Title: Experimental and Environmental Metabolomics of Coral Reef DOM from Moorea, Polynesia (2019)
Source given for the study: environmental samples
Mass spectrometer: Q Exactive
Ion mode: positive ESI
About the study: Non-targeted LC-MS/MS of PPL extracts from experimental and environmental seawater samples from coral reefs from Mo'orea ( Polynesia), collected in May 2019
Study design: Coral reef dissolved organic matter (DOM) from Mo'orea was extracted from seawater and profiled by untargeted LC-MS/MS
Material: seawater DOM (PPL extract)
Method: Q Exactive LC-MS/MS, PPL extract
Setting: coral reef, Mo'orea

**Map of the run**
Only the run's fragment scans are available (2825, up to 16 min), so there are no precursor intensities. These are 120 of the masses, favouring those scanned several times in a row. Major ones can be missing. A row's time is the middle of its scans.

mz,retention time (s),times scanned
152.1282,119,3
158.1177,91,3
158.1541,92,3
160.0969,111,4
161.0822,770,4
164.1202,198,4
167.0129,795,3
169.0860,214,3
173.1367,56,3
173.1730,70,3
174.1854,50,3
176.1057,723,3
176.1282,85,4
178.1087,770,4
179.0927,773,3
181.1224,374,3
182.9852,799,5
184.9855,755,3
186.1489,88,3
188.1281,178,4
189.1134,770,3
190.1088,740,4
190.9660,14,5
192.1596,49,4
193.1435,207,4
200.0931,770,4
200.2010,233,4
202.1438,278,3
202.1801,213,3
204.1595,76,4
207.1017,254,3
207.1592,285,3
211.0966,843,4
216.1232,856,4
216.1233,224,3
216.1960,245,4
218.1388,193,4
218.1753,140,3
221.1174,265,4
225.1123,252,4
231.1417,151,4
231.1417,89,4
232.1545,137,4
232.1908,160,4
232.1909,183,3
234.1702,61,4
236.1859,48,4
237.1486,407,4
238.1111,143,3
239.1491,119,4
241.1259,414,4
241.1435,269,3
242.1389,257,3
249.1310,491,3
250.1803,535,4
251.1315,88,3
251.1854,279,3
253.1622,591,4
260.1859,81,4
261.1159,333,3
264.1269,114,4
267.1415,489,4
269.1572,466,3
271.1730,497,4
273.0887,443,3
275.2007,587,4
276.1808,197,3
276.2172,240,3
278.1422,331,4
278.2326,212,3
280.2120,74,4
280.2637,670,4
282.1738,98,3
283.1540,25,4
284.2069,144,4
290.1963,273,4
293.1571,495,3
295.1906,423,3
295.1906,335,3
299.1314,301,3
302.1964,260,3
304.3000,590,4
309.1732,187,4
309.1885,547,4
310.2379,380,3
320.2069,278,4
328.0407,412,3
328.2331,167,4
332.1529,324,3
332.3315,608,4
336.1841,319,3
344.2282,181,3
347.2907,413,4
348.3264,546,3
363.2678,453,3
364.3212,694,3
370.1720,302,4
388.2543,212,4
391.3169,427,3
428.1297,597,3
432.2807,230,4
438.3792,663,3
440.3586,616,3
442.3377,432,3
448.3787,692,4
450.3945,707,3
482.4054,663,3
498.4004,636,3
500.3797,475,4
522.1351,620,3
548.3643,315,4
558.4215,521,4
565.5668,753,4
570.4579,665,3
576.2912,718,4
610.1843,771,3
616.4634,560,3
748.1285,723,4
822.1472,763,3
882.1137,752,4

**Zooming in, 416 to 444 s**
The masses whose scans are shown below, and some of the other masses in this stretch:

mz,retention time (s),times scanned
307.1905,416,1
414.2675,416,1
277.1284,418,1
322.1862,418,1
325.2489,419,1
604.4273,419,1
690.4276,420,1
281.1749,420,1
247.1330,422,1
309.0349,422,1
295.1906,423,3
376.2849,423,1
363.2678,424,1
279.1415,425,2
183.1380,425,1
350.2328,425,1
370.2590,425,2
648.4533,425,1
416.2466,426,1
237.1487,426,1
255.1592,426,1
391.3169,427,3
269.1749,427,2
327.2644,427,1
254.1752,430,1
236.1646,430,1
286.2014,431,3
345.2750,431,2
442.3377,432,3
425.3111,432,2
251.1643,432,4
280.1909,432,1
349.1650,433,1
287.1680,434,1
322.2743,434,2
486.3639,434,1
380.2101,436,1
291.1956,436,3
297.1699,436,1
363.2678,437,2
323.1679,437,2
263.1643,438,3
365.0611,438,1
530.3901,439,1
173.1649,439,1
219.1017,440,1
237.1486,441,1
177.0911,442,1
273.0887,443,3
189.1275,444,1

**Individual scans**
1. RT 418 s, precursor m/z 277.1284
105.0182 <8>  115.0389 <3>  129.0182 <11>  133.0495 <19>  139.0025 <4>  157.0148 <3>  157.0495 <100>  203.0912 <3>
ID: Level 2: Triethyl citrate | C12H20O7 | [M+H]+ | CCOC(=O)CC(O)(CC(=O)OCC)C(=O)OCC.
Annotated peaks:
  m/z 203.0912 C9H15O5+ (C3H6O2 lost)
  m/z 157.0495 C7H9O4+
  m/z 133.0495 C5H9O4+
  m/z 129.0182 C5H5O4+
  m/z 115.0389 C5H7O3+
  m/z 105.0182 C3H5O4+

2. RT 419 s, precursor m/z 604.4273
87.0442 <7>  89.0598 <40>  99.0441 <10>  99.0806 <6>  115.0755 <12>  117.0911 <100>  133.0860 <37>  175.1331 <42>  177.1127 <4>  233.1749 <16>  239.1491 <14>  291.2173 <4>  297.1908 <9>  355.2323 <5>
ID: Ion formula probably C28H62NO12+. This spectrum alone may not be enough to confirm it.
Annotated peaks:
  m/z 355.2323 C16H35O8+
  m/z 297.1908 C13H29O7+
  m/z 291.2173 C15H31O5+
  m/z 239.1491 C10H23O6+
  m/z 233.1749 C12H25O4+
  m/z 177.1127 C8H17O4+
  m/z 175.1331 C9H19O3+
  m/z 133.0860 C6H13O3+
  m/z 117.0911 C6H13O2+
  m/z 115.0755 C6H11O2+
  m/z 99.0806 C6H11O+
  m/z 99.0441 C5H7O2+
  m/z 89.0598 C4H9O2+
  m/z 87.0442 C4H7O2+

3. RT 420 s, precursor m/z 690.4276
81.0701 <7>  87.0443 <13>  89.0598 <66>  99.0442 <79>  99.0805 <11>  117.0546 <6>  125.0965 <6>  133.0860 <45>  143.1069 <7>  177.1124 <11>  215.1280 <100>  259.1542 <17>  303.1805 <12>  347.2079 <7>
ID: Ion C31H64NO15+, likely [M+NH4]+ of C31H60O15; structure open.
Annotated peaks:
  m/z 303.1805 C15H27O6+
  m/z 259.1542 C13H23O5+
  m/z 215.1280 C11H19O4+
  m/z 177.1124 C8H17O4+
  m/z 143.1069 C8H15O2+
  m/z 133.0860 C6H13O3+
  m/z 125.0965 C8H13O+
  m/z 117.0546 C5H9O3+
  m/z 99.0805 C6H11O+
  m/z 99.0442 C5H7O2+
  m/z 89.0598 C4H9O2+
  m/z 87.0443 C4H7O2+
  m/z 81.0701 C6H9+
Structure candidates for C31H60O15 [M+NH4]+, most likely first:
  O=C(O)CCCCCCCC(=O)OCCOCCOCCOCCOCCOCCOCCOCCOCCOCCOCCO (in silico) 0.20
  something else 0.80

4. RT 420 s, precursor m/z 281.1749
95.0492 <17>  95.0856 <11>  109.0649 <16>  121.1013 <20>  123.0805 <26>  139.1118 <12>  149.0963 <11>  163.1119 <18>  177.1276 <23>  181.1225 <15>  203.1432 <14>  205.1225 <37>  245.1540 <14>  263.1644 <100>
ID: Composition C16H25O4+; not identified further.
Annotated peaks:
  m/z 263.1644 C16H23O3+ (H2O lost)
  m/z 245.1540 C16H21O2+ (2 H2O lost)
  m/z 205.1225 C13H17O2+ (C3H8O2 lost)
  m/z 203.1432 C14H19O+ (C2H6O3 lost)
  m/z 181.1225 C11H17O2+
  m/z 177.1276 C12H17O+
  m/z 163.1119 C11H15O+
  m/z 149.0963 C10H13O+
  m/z 139.1118 C9H15O+
  m/z 109.0649 C7H9O+
  m/z 95.0856 C7H11+
  m/z 95.0492 C6H7O+

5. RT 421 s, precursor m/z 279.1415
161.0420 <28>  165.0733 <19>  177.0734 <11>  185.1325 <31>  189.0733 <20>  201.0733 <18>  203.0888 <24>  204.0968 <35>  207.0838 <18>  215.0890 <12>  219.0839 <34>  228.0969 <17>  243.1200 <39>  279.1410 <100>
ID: Ion formula probably C16H23O2S+.
Annotated peaks:
  m/z 279.1410 precursor
  m/z 243.1200 C16H19S+ (2 H2O lost)
  m/z 228.0969 C15H16S+•
  m/z 219.0839 C13H15OS+ (C3H8O lost)
  m/z 215.0890 C14H15S+
  m/z 207.0838 C12H15OS+ (C4H8O lost)
  m/z 204.0968 C13H16S+•
  m/z 203.0888 C13H15S+ (C3H8O2 lost)
  m/z 201.0733 C13H13S+
  m/z 189.0733 C12H13S+ (C4H10O2 lost)
  m/z 185.1325 C14H17+ (C2H6O2S lost)
  m/z 177.0734 C11H13S+
  m/z 165.0733 C10H13S+
  m/z 161.0420 C10H9S+

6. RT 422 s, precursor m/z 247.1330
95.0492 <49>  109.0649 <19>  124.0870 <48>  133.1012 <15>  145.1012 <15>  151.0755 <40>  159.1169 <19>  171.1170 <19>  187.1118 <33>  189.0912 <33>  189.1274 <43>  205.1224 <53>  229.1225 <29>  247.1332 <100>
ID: Composition C15H19O3+; not identified further.
Annotated peaks:
  m/z 247.1332 precursor
  m/z 229.1225 C15H17O2+ (H2O lost)
  m/z 205.1224 C13H17O2+ (C2H2O lost)
  m/z 189.1274 C13H17O+ (C2H2O2 lost)
  m/z 189.0912 C12H13O2+ (C3H6O lost)
  m/z 187.1118 C13H15O+ (C2H4O2 lost)
  m/z 171.1170 C13H15+ (C2H4O3 lost)
  m/z 159.1169 C12H15+ (C3H4O3 lost)
  m/z 151.0755 C9H11O2+ (C6H8O lost)
  m/z 145.1012 C11H13+
  m/z 133.1012 C10H13+
  m/z 109.0649 C7H9O+
  m/z 95.0492 C6H7O+

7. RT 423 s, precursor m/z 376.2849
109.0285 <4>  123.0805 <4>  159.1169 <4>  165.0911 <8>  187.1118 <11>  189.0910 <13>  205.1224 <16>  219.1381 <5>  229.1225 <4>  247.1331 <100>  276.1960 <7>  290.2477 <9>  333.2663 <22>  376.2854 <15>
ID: Composition C23H38NO3+; not identified further.
Annotated peaks:
  m/z 376.2854 precursor
  m/z 333.2663 C21H35NO2+•
  m/z 290.2477 C19H32NO+ (C4H6O2 lost)
  m/z 276.1960 C17H26NO2+
  m/z 247.1331 C15H19O3+
  m/z 219.1381 C14H19O2+
  m/z 205.1224 C13H17O2+
  m/z 189.0910 C12H13O2+
  m/z 187.1118 C13H15O+
  m/z 165.0911 C10H13O2+
  m/z 159.1169 C12H15+

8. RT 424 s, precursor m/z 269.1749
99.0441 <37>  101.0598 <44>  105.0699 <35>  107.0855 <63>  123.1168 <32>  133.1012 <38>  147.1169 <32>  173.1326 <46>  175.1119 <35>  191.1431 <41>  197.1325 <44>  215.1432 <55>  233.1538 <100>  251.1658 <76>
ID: Composition C15H25O4+; not identified further.
Annotated peaks:
  m/z 233.1538 C15H21O2+ (2 H2O lost)
  m/z 215.1432 C15H19O+ (3 H2O lost)
  m/z 197.1325 C15H17+
  m/z 191.1431 C13H19O+ (C2H6O3 lost)
  m/z 175.1119 C12H15O+
  m/z 173.1326 C13H17+
  m/z 147.1169 C11H15+
  m/z 133.1012 C10H13+
  m/z 123.1168 C9H15+
  m/z 107.0855 C8H11+
  m/z 105.0699 C8H9+
  m/z 101.0598 C5H9O2+
  m/z 99.0441 C5H7O2+

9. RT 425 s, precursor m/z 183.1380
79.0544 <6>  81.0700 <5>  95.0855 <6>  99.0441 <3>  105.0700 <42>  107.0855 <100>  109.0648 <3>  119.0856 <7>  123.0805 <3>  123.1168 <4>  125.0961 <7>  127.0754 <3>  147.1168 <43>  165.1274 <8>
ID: Ion C11H19O2+, likely [M+H]+ of C11H18O2; structure open.
Annotated peaks:
  m/z 165.1274 C11H17O+ (H2O lost)
  m/z 147.1168 C11H15+ (2 H2O lost)
  m/z 125.0961 C8H13O+ (C3H6O lost)
  m/z 119.0856 C9H11+
  m/z 107.0855 C8H11+ (C3H8O2 lost)
  m/z 105.0700 C8H9+
  m/z 95.0855 C7H11+ (C4H8O2 lost)
  m/z 81.0700 C6H9+
  m/z 79.0544 C6H7+

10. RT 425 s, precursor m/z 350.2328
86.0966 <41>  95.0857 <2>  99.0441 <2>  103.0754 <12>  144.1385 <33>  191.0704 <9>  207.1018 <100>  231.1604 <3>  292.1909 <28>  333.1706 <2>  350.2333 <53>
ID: Composition C20H32NO4+; not identified further.
Annotated peaks:
  m/z 350.2333 precursor
  m/z 292.1909 C17H26NO3+ (C3H6O lost)
  m/z 207.1018 C12H15O3+
  m/z 191.0704 C11H11O3+
  m/z 144.1385 C8H18NO+
  m/z 103.0754 C5H11O2+
  m/z 86.0966 C5H12N+

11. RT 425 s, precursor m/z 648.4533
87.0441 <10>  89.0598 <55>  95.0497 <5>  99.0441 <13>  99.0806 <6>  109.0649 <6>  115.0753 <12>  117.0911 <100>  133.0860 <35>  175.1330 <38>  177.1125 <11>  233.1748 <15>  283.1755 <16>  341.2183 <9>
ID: Ion formula probably C30H66NO13+. This spectrum alone may not be enough to confirm it.
Annotated peaks:
  m/z 341.2183 C15H33O8+
  m/z 283.1755 C12H27O7+
  m/z 233.1748 C12H25O4+
  m/z 177.1125 C8H17O4+
  m/z 175.1330 C9H19O3+
  m/z 133.0860 C6H13O3+
  m/z 117.0911 C6H13O2+
  m/z 115.0753 C6H11O2+
  m/z 109.0649 C7H9O+
  m/z 99.0806 C6H11O+
  m/z 99.0441 C5H7O2+
  m/z 95.0497 C6H7O+
  m/z 89.0598 C4H9O2+
  m/z 87.0441 C4H7O2+
Structure candidates for C30H62O13 [M+NH4]+, most likely first:
  CCCCCCOCCOCCOCCOCCOCCOCCOCCOCCOCCOCCOCCOCCO 0.28
  something else 0.72

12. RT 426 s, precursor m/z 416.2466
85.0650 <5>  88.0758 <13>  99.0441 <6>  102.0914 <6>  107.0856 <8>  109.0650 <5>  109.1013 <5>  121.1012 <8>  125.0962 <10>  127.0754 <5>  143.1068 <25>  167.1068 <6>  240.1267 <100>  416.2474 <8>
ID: Ranked ion formulas (unconfirmed): C21H38NO5S+ 0.88. Under C21H38NO5S+: assigned ions: 240.1267 C9H22NO4S+, 167.1068 C10H15O2+, 143.1068 C8H15O2+, 127.0754 C7H11O2+, 125.0962 C8H13O+, 109.1013 C8H13+, 109.0650 C7H9O+, 107.0856 C8H11+, 102.0914 C5H12NO+, 99.0441 C5H7O2+, 88.0758 C4H10NO+, 85.0650 C5H9O+. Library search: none.

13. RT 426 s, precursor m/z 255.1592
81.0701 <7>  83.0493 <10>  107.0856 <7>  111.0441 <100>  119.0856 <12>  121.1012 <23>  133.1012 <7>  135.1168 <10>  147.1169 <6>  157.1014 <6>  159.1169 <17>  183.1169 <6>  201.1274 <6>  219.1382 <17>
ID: Ion C14H23O4+, likely [M+H]+ of C14H22O4; structure open.
Annotated peaks:
  m/z 219.1382 C14H19O2+ (2 H2O lost)
  m/z 201.1274 C14H17O+ (3 H2O lost)
  m/z 183.1169 C14H15+
  m/z 159.1169 C12H15+
  m/z 157.1014 C12H13+
  m/z 147.1169 C11H15+
  m/z 135.1168 C10H15+
  m/z 133.1012 C10H13+
  m/z 119.0856 C9H11+
  m/z 111.0441 C6H7O2+
  m/z 107.0856 C8H11+
  m/z 83.0493 C5H7O+
  m/z 81.0701 C6H9+

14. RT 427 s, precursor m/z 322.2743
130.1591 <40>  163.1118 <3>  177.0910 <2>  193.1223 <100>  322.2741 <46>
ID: Ion C20H36NO2+, likely [M+H]+ of C20H35NO2; structure open.
Annotated peaks:
  m/z 322.2741 precursor
  m/z 193.1223 C12H17O2+
  m/z 130.1591 C8H20N+

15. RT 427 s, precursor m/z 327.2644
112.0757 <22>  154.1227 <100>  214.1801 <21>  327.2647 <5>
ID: Composition C18H35N2O3+; not identified further.
Annotated peaks:
  m/z 327.2647 precursor
  m/z 214.1801 C12H24NO2+
  m/z 154.1227 C9H16NO+
  m/z 112.0757 C6H10NO+

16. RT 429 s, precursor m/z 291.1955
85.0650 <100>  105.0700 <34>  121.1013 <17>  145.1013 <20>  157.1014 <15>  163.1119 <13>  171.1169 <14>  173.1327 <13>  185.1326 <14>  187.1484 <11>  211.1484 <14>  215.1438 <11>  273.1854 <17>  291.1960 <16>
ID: Composition C18H27O3+; not identified further.
Annotated peaks:
  m/z 291.1960 precursor
  m/z 273.1854 C18H25O2+ (H2O lost)
  m/z 215.1438 C15H19O+ (C3H8O2 lost)
  m/z 211.1484 C16H19+
  m/z 187.1484 C14H19+
  m/z 185.1326 C14H17+
  m/z 173.1327 C13H17+
  m/z 171.1169 C13H15+
  m/z 163.1119 C11H15O+
  m/z 157.1014 C12H13+
  m/z 145.1013 C11H13+
  m/z 105.0700 C8H9+
  m/z 85.0650 C5H9O+

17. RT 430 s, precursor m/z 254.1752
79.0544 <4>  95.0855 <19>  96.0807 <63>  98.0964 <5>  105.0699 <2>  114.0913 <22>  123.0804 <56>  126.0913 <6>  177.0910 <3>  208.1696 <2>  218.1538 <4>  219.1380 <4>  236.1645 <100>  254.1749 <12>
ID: Composition C14H24NO3+; not identified further.
Annotated peaks:
  m/z 254.1749 precursor
  m/z 236.1645 C14H22NO2+ (H2O lost)
  m/z 126.0913 C7H12NO+
  m/z 114.0913 C6H12NO+
  m/z 98.0964 C6H12N+
  m/z 96.0807 C6H10N+
  m/z 95.0855 C7H11+

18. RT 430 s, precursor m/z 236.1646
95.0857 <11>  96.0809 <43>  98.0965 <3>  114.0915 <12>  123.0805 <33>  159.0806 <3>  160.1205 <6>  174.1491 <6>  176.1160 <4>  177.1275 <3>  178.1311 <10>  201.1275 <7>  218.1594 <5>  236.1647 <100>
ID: Composition C14H22NO2+; not identified further.
Annotated peaks:
  m/z 236.1647 precursor
  m/z 201.1275 C14H17O+ (H2O + NH3 lost)
  m/z 177.1275 C12H17O+ (C2H5NO lost)
  m/z 159.0806 C11H11O+
  m/z 114.0915 C6H12NO+
  m/z 98.0965 C6H12N+
  m/z 96.0809 C6H10N+
  m/z 95.0857 C7H11+

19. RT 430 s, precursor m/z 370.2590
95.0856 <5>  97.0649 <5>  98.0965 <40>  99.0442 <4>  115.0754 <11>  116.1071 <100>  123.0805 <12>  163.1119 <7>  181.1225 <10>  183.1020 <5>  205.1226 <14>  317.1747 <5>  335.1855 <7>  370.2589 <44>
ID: Ion formula probably C20H36NO5+.
Annotated peaks:
  m/z 370.2589 precursor
  m/z 183.1020 C10H15O3+
  m/z 181.1225 C11H17O2+
  m/z 163.1119 C11H15O+
  m/z 116.1071 C6H14NO+
  m/z 115.0754 C6H11O2+
  m/z 99.0442 C5H7O2+
  m/z 98.0965 C6H12N+
  m/z 97.0649 C6H9O+
  m/z 95.0856 C7H11+

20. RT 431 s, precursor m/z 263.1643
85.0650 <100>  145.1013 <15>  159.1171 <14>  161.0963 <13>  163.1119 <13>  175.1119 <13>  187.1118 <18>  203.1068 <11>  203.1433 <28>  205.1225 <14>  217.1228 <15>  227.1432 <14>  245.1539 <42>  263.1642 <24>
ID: Composition C16H23O3+; not identified further.
Annotated peaks:
  m/z 263.1642 precursor
  m/z 245.1539 C16H21O2+ (H2O lost)
  m/z 227.1432 C16H19O+ (2 H2O lost)
  m/z 217.1228 C14H17O2+ (C2H6O lost)
  m/z 205.1225 C13H17O2+ (C3H6O lost)
  m/z 203.1433 C14H19O+ (C2H4O2 lost)
  m/z 203.1068 C13H15O2+ (C3H8O lost)
  m/z 187.1118 C13H15O+ (C3H8O2 lost)
  m/z 175.1119 C12H15O+ (C4H8O2 lost)
  m/z 163.1119 C11H15O+
  m/z 161.0963 C11H13O+
  m/z 159.1171 C12H15+
  m/z 145.1013 C11H13+
  m/z 85.0650 C5H9O+

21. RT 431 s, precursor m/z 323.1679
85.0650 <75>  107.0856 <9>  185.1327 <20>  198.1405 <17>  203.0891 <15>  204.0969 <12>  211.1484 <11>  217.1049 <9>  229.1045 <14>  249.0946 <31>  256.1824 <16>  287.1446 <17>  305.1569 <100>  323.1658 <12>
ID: Ion formula probably C18H27O3S+.
Annotated peaks:
  m/z 323.1658 precursor
  m/z 305.1569 C18H25O2S+ (H2O lost)
  m/z 256.1824 C18H24O+•
  m/z 249.0946 C14H17O2S+ (C4H10O lost)
  m/z 229.1045 C15H17S+
  m/z 217.1049 C14H17S+
  m/z 211.1484 C16H19+
  m/z 204.0969 C13H16S+•
  m/z 203.0891 C13H15S+
  m/z 198.1405 C15H18+•
  m/z 185.1327 C14H17+
  m/z 107.0856 C8H11+
  m/z 85.0650 C5H9O+

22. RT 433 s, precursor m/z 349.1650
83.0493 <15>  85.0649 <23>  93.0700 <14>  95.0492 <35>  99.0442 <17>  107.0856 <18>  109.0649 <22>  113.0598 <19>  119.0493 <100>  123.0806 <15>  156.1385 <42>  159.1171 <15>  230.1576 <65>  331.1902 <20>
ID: Composition C19H25O6+; not identified further.
Annotated peaks:
  m/z 159.1171 C12H15+
  m/z 119.0493 C8H7O+
  m/z 113.0598 C6H9O2+
  m/z 109.0649 C7H9O+
  m/z 107.0856 C8H11+
  m/z 99.0442 C5H7O2+
  m/z 95.0492 C6H7O+
  m/z 93.0700 C7H9+
  m/z 85.0649 C5H9O+
  m/z 83.0493 C5H7O+

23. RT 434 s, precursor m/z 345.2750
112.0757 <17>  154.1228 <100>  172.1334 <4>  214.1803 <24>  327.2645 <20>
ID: Ion C18H37N2O4+, likely [M+H]+ of C18H36N2O4; structure open.
Annotated peaks:
  m/z 327.2645 C18H35N2O3+ (H2O lost)
  m/z 214.1803 C12H24NO2+
  m/z 154.1228 C9H16NO+
  m/z 112.0757 C6H10NO+

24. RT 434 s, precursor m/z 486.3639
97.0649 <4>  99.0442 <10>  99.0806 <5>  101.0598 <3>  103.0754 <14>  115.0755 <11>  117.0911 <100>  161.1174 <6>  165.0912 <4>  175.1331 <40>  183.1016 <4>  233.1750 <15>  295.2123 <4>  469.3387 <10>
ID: Ion C23H52NO9+, likely [M+NH4]+ of C23H48O9; structure open.
Annotated peaks:
  m/z 469.3387 C23H49O9+ (NH3 lost)
  m/z 233.1750 C12H25O4+
  m/z 183.1016 C10H15O3+
  m/z 175.1331 C9H19O3+
  m/z 161.1174 C8H17O3+
  m/z 117.0911 C6H13O2+
  m/z 115.0755 C6H11O2+
  m/z 103.0754 C5H11O2+
  m/z 99.0806 C6H11O+
  m/z 99.0442 C5H7O2+
  m/z 97.0649 C6H9O+
Structure candidates for C23H48O9 [M+NH4]+, most likely first:
  CC(O)COC(C)COC(C)COC(C)COC(C)COC(C)COC(C)COCCO (in silico) 0.06
  CC(CO)OCC(C)OCC(C)OCC(C)OCC(C)OCC(C)OCC(C)OCCO (in silico) 0.05
  something else 0.89

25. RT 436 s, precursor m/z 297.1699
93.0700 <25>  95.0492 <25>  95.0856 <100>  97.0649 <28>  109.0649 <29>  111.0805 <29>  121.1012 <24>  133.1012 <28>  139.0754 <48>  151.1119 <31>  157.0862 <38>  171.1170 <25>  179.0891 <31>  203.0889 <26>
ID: Composition C16H25O5+; not identified further.
Annotated peaks:
  m/z 171.1170 C13H15+
  m/z 157.0862 C8H13O3+
  m/z 151.1119 C10H15O+
  m/z 139.0754 C8H11O2+
  m/z 133.1012 C10H13+
  m/z 111.0805 C7H11O+
  m/z 109.0649 C7H9O+
  m/z 97.0649 C6H9O+
  m/z 95.0856 C7H11+
  m/z 95.0492 C6H7O+
  m/z 93.0700 C7H9+

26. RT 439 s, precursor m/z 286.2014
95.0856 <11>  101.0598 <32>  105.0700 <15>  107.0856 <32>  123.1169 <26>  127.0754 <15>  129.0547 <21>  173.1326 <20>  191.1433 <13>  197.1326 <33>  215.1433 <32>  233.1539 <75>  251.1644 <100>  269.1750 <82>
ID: Ion C15H28NO4+, likely [M+NH4]+ of C15H24O4; structure open.
Annotated peaks:
  m/z 269.1750 C15H25O4+ (NH3 lost)
  m/z 251.1644 C15H23O3+ (H2O + NH3 lost)
  m/z 233.1539 C15H21O2+ (2 H2O + NH3 lost)
  m/z 215.1433 C15H19O+
  m/z 197.1326 C15H17+
  m/z 191.1433 C13H19O+
  m/z 173.1326 C13H17+
  m/z 129.0547 C6H9O3+
  m/z 127.0754 C7H11O2+
  m/z 123.1169 C9H15+
  m/z 107.0856 C8H11+
  m/z 105.0700 C8H9+
  m/z 101.0598 C5H9O2+
  m/z 95.0856 C7H11+

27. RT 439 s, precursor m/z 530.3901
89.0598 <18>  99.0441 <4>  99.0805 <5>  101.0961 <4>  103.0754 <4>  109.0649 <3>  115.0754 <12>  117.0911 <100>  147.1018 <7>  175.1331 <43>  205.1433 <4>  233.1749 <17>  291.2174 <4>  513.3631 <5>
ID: Ion C25H56NO10+, likely [M+NH4]+ of C25H52O10; structure open. This scan alone may not settle the call.
Annotated peaks:
  m/z 513.3631 C25H53O10+ (NH3 lost)
  m/z 233.1749 C12H25O4+
  m/z 175.1331 C9H19O3+
  m/z 147.1018 C7H15O3+
  m/z 117.0911 C6H13O2+
  m/z 115.0754 C6H11O2+
  m/z 103.0754 C5H11O2+
  m/z 101.0961 C6H13O+
  m/z 99.0805 C6H11O+
  m/z 99.0441 C5H7O2+
  m/z 89.0598 C4H9O2+
Structure candidates for C25H52O10 [M+NH4]+, most likely first:
  CC(CO)OCC(C)OCC(C)OCC(C)OCC(C)OCC(C)OCC(C)OCCOCCO (in silico) 0.12
  COCC(O)COC(C)COC(C)COC(C)COC(C)COC(C)COC(C)COC(C)CO 0.08
  CCOCCOCC(O)COC(C)COC(C)COC(C)COC(C)COC(C)COC(C)CO 0.04
  something else 0.76

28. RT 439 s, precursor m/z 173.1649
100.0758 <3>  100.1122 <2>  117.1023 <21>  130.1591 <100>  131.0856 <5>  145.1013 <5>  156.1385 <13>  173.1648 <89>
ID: Ion C9H21N2O+, likely [M+H]+ of C9H20N2O; structure open.
Annotated peaks:
  m/z 173.1648 precursor
  m/z 156.1385 C9H18NO+ (NH3 lost)
  m/z 130.1591 C8H20N+ (HNCO lost)
  m/z 117.1023 C5H13N2O+ (C4H8 lost)
Structure candidates for C9H20N2O [M+H]+, most likely first:
  1,1-dibutylurea, CCCCN(CCCC)C(N)=O 0.46
  something else 0.54

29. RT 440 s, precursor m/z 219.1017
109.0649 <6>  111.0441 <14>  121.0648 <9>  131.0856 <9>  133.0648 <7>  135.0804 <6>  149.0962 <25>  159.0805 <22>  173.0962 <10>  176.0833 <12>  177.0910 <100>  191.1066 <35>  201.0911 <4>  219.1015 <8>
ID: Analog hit: 7,8-dihydroxy-3,5,7-trimethyl-8H-isochromen-6-one | CC1=CC2=C(C)C(=O)C(C)(O)C(O)C2=CO1 | [M+H-H2O]+ | delta +14.0157 | +CH2. That gives C13H15O3+. The link is tentative.
Annotated peaks:
  m/z 219.1015 precursor
  m/z 191.1066 C12H15O2+ (CO lost)
  m/z 177.0910 C11H13O2+ (C2H2O lost)
  m/z 176.0833 C11H12O2+•
  m/z 173.0962 C12H13O+ (CH2O2 lost)
  m/z 159.0805 C11H11O+ (C2H4O2 lost)
  m/z 149.0962 C10H13O+ (C3H2O2 lost)
  m/z 135.0804 C9H11O+ (C4H4O2 lost)
  m/z 133.0648 C9H9O+ (C4H6O2 lost)
  m/z 131.0856 C10H11+ (C3H4O3 lost)
  m/z 121.0648 C8H9O+ (C5H6O2 lost)
  m/z 109.0649 C7H9O+

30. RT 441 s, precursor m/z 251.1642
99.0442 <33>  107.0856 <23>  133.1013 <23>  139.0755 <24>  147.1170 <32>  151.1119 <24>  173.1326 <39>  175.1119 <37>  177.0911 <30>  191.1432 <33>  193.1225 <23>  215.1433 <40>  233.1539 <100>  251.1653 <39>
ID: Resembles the [M+H-H2O]+ spectrum of 5-hydroxyculmorin (CC1(C)C(O)CCC2(C)C3C(O)CC2(C)C(O)C31, m/z 237.1849); the precursor differs by +O -H2. Ion formula C15H23O3+. The scaffold is a hypothesis.
Annotated peaks:
  m/z 251.1653 precursor
  m/z 233.1539 C15H21O2+ (H2O lost)
  m/z 215.1433 C15H19O+ (2 H2O lost)
  m/z 191.1432 C13H19O+ (C2H4O2 lost)
  m/z 177.0911 C11H13O2+ (C4H10O lost)
  m/z 175.1119 C12H15O+ (C3H8O2 lost)
  m/z 173.1326 C13H17+ (C2H6O3 lost)
  m/z 151.1119 C10H15O+
  m/z 147.1170 C11H15+
  m/z 139.0755 C8H11O2+
  m/z 133.1013 C10H13+
  m/z 107.0856 C8H11+
  m/z 99.0442 C5H7O2+

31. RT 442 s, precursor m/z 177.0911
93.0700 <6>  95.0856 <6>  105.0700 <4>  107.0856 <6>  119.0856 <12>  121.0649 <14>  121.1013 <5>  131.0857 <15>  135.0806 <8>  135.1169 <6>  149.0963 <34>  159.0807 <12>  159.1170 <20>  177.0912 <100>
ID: Composition C11H13O2+; not identified further.
Annotated peaks:
  m/z 177.0912 precursor
  m/z 159.0807 C11H11O+ (H2O lost)
  m/z 149.0963 C10H13O+ (CO lost)
  m/z 135.0806 C9H11O+ (C2H2O lost)
  m/z 131.0857 C10H11+ (CH2O2 lost)
  m/z 121.0649 C8H9O+ (C3H4O lost)
  m/z 119.0856 C9H11+ (C2H2O2 lost)
  m/z 107.0856 C8H11+ (C3H2O2 lost)
  m/z 105.0700 C8H9+ (C3H4O2 lost)
  m/z 95.0856 C7H11+ (C4H2O2 lost)
  m/z 93.0700 C7H9+ (C4H4O2 lost)

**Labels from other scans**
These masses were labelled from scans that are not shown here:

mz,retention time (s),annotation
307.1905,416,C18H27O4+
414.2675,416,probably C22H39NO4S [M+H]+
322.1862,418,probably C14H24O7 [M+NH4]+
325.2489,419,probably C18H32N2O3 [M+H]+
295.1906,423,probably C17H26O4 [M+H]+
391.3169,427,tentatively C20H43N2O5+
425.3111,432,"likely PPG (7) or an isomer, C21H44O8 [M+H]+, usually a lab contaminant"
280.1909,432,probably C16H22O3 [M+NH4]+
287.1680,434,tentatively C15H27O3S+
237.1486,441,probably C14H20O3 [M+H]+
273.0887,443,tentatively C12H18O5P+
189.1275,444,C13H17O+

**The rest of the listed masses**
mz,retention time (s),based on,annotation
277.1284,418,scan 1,"putatively Triethyl citrate, C12H20O7 [M+H]+, usually a lab contaminant"
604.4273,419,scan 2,"tentatively C28H62NO12+, in a PEG-type series, so probably a contaminant"
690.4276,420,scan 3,"probably C31H60O15 [M+NH4]+, in a PEG-type series, so probably a contaminant"
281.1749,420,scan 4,C16H25O4+
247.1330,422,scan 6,C15H19O3+
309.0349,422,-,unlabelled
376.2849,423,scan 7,C23H38NO3+
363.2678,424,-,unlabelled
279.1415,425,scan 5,tentatively C16H23O2S+
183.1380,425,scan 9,probably C11H18O2 [M+H]+
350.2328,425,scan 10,C20H32NO4+
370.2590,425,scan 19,tentatively C20H36NO5+
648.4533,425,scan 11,"tentatively C30H66NO13+, in a PEG-type series, so probably a contaminant"
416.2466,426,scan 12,unlabelled
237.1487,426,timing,probably [M+H-H2O]+ of the molecule that gives 255.1592 (C14H22O4)
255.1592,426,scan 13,probably C14H22O4 [M+H]+
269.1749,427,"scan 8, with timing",probably [M+H]+ of the molecule that gives 286.2014 (C15H24O4)
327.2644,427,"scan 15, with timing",probably [M+H-H2O]+ of the molecule that gives 345.2750 (C18H36N2O4)
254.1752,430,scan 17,C14H24NO3+
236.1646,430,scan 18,C14H22NO2+
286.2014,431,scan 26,probably C15H24O4 [M+NH4]+
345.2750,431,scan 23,probably C18H36N2O4 [M+H]+
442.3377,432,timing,"probably [M+NH4]+ of the molecule that gives 425.3111 (likely PPG (7) or an isomer), usually a lab contaminant"
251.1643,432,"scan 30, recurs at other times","C15H23O3+ (perhaps background, or a peak's tail)"
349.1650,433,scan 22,C19H25O6+
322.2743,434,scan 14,probably C20H35NO2 [M+H]+
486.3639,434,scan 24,probably C23H48O9 [M+NH4]+
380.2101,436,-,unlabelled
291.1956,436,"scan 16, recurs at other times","C18H27O3+ (perhaps background, or a peak's tail)"
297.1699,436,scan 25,C16H25O5+
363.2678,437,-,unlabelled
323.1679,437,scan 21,tentatively C18H27O3S+
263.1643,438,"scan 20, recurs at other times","C16H23O3+ (perhaps background, or a peak's tail)"
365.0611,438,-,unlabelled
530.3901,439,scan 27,probably C25H52O10 [M+NH4]+
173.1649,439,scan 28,probably C9H20N2O [M+H]+
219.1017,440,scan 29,C13H15O3+
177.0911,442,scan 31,C11H13O2+

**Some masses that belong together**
- At 426 s, 2 masses probably come from one molecule, C14H22O4: 255.1592 [M+H]+ and 237.1487 [M+H-H2O]+.
- At 431 s, 2 masses probably come from one molecule, C15H24O4: 286.2014 [M+NH4]+ and 269.1749 [M+H]+.
- At 431 s, 2 masses probably come from one molecule, C18H36N2O4: 345.2750 [M+H]+ and 327.2644 [M+H-H2O]+.
- At 432 s, 2 masses probably come from one molecule, likely PPG (7) or an isomer (C21H44O8), usually a lab contaminant: 425.3111 [M+H]+ and 442.3377 [M+NH4]+.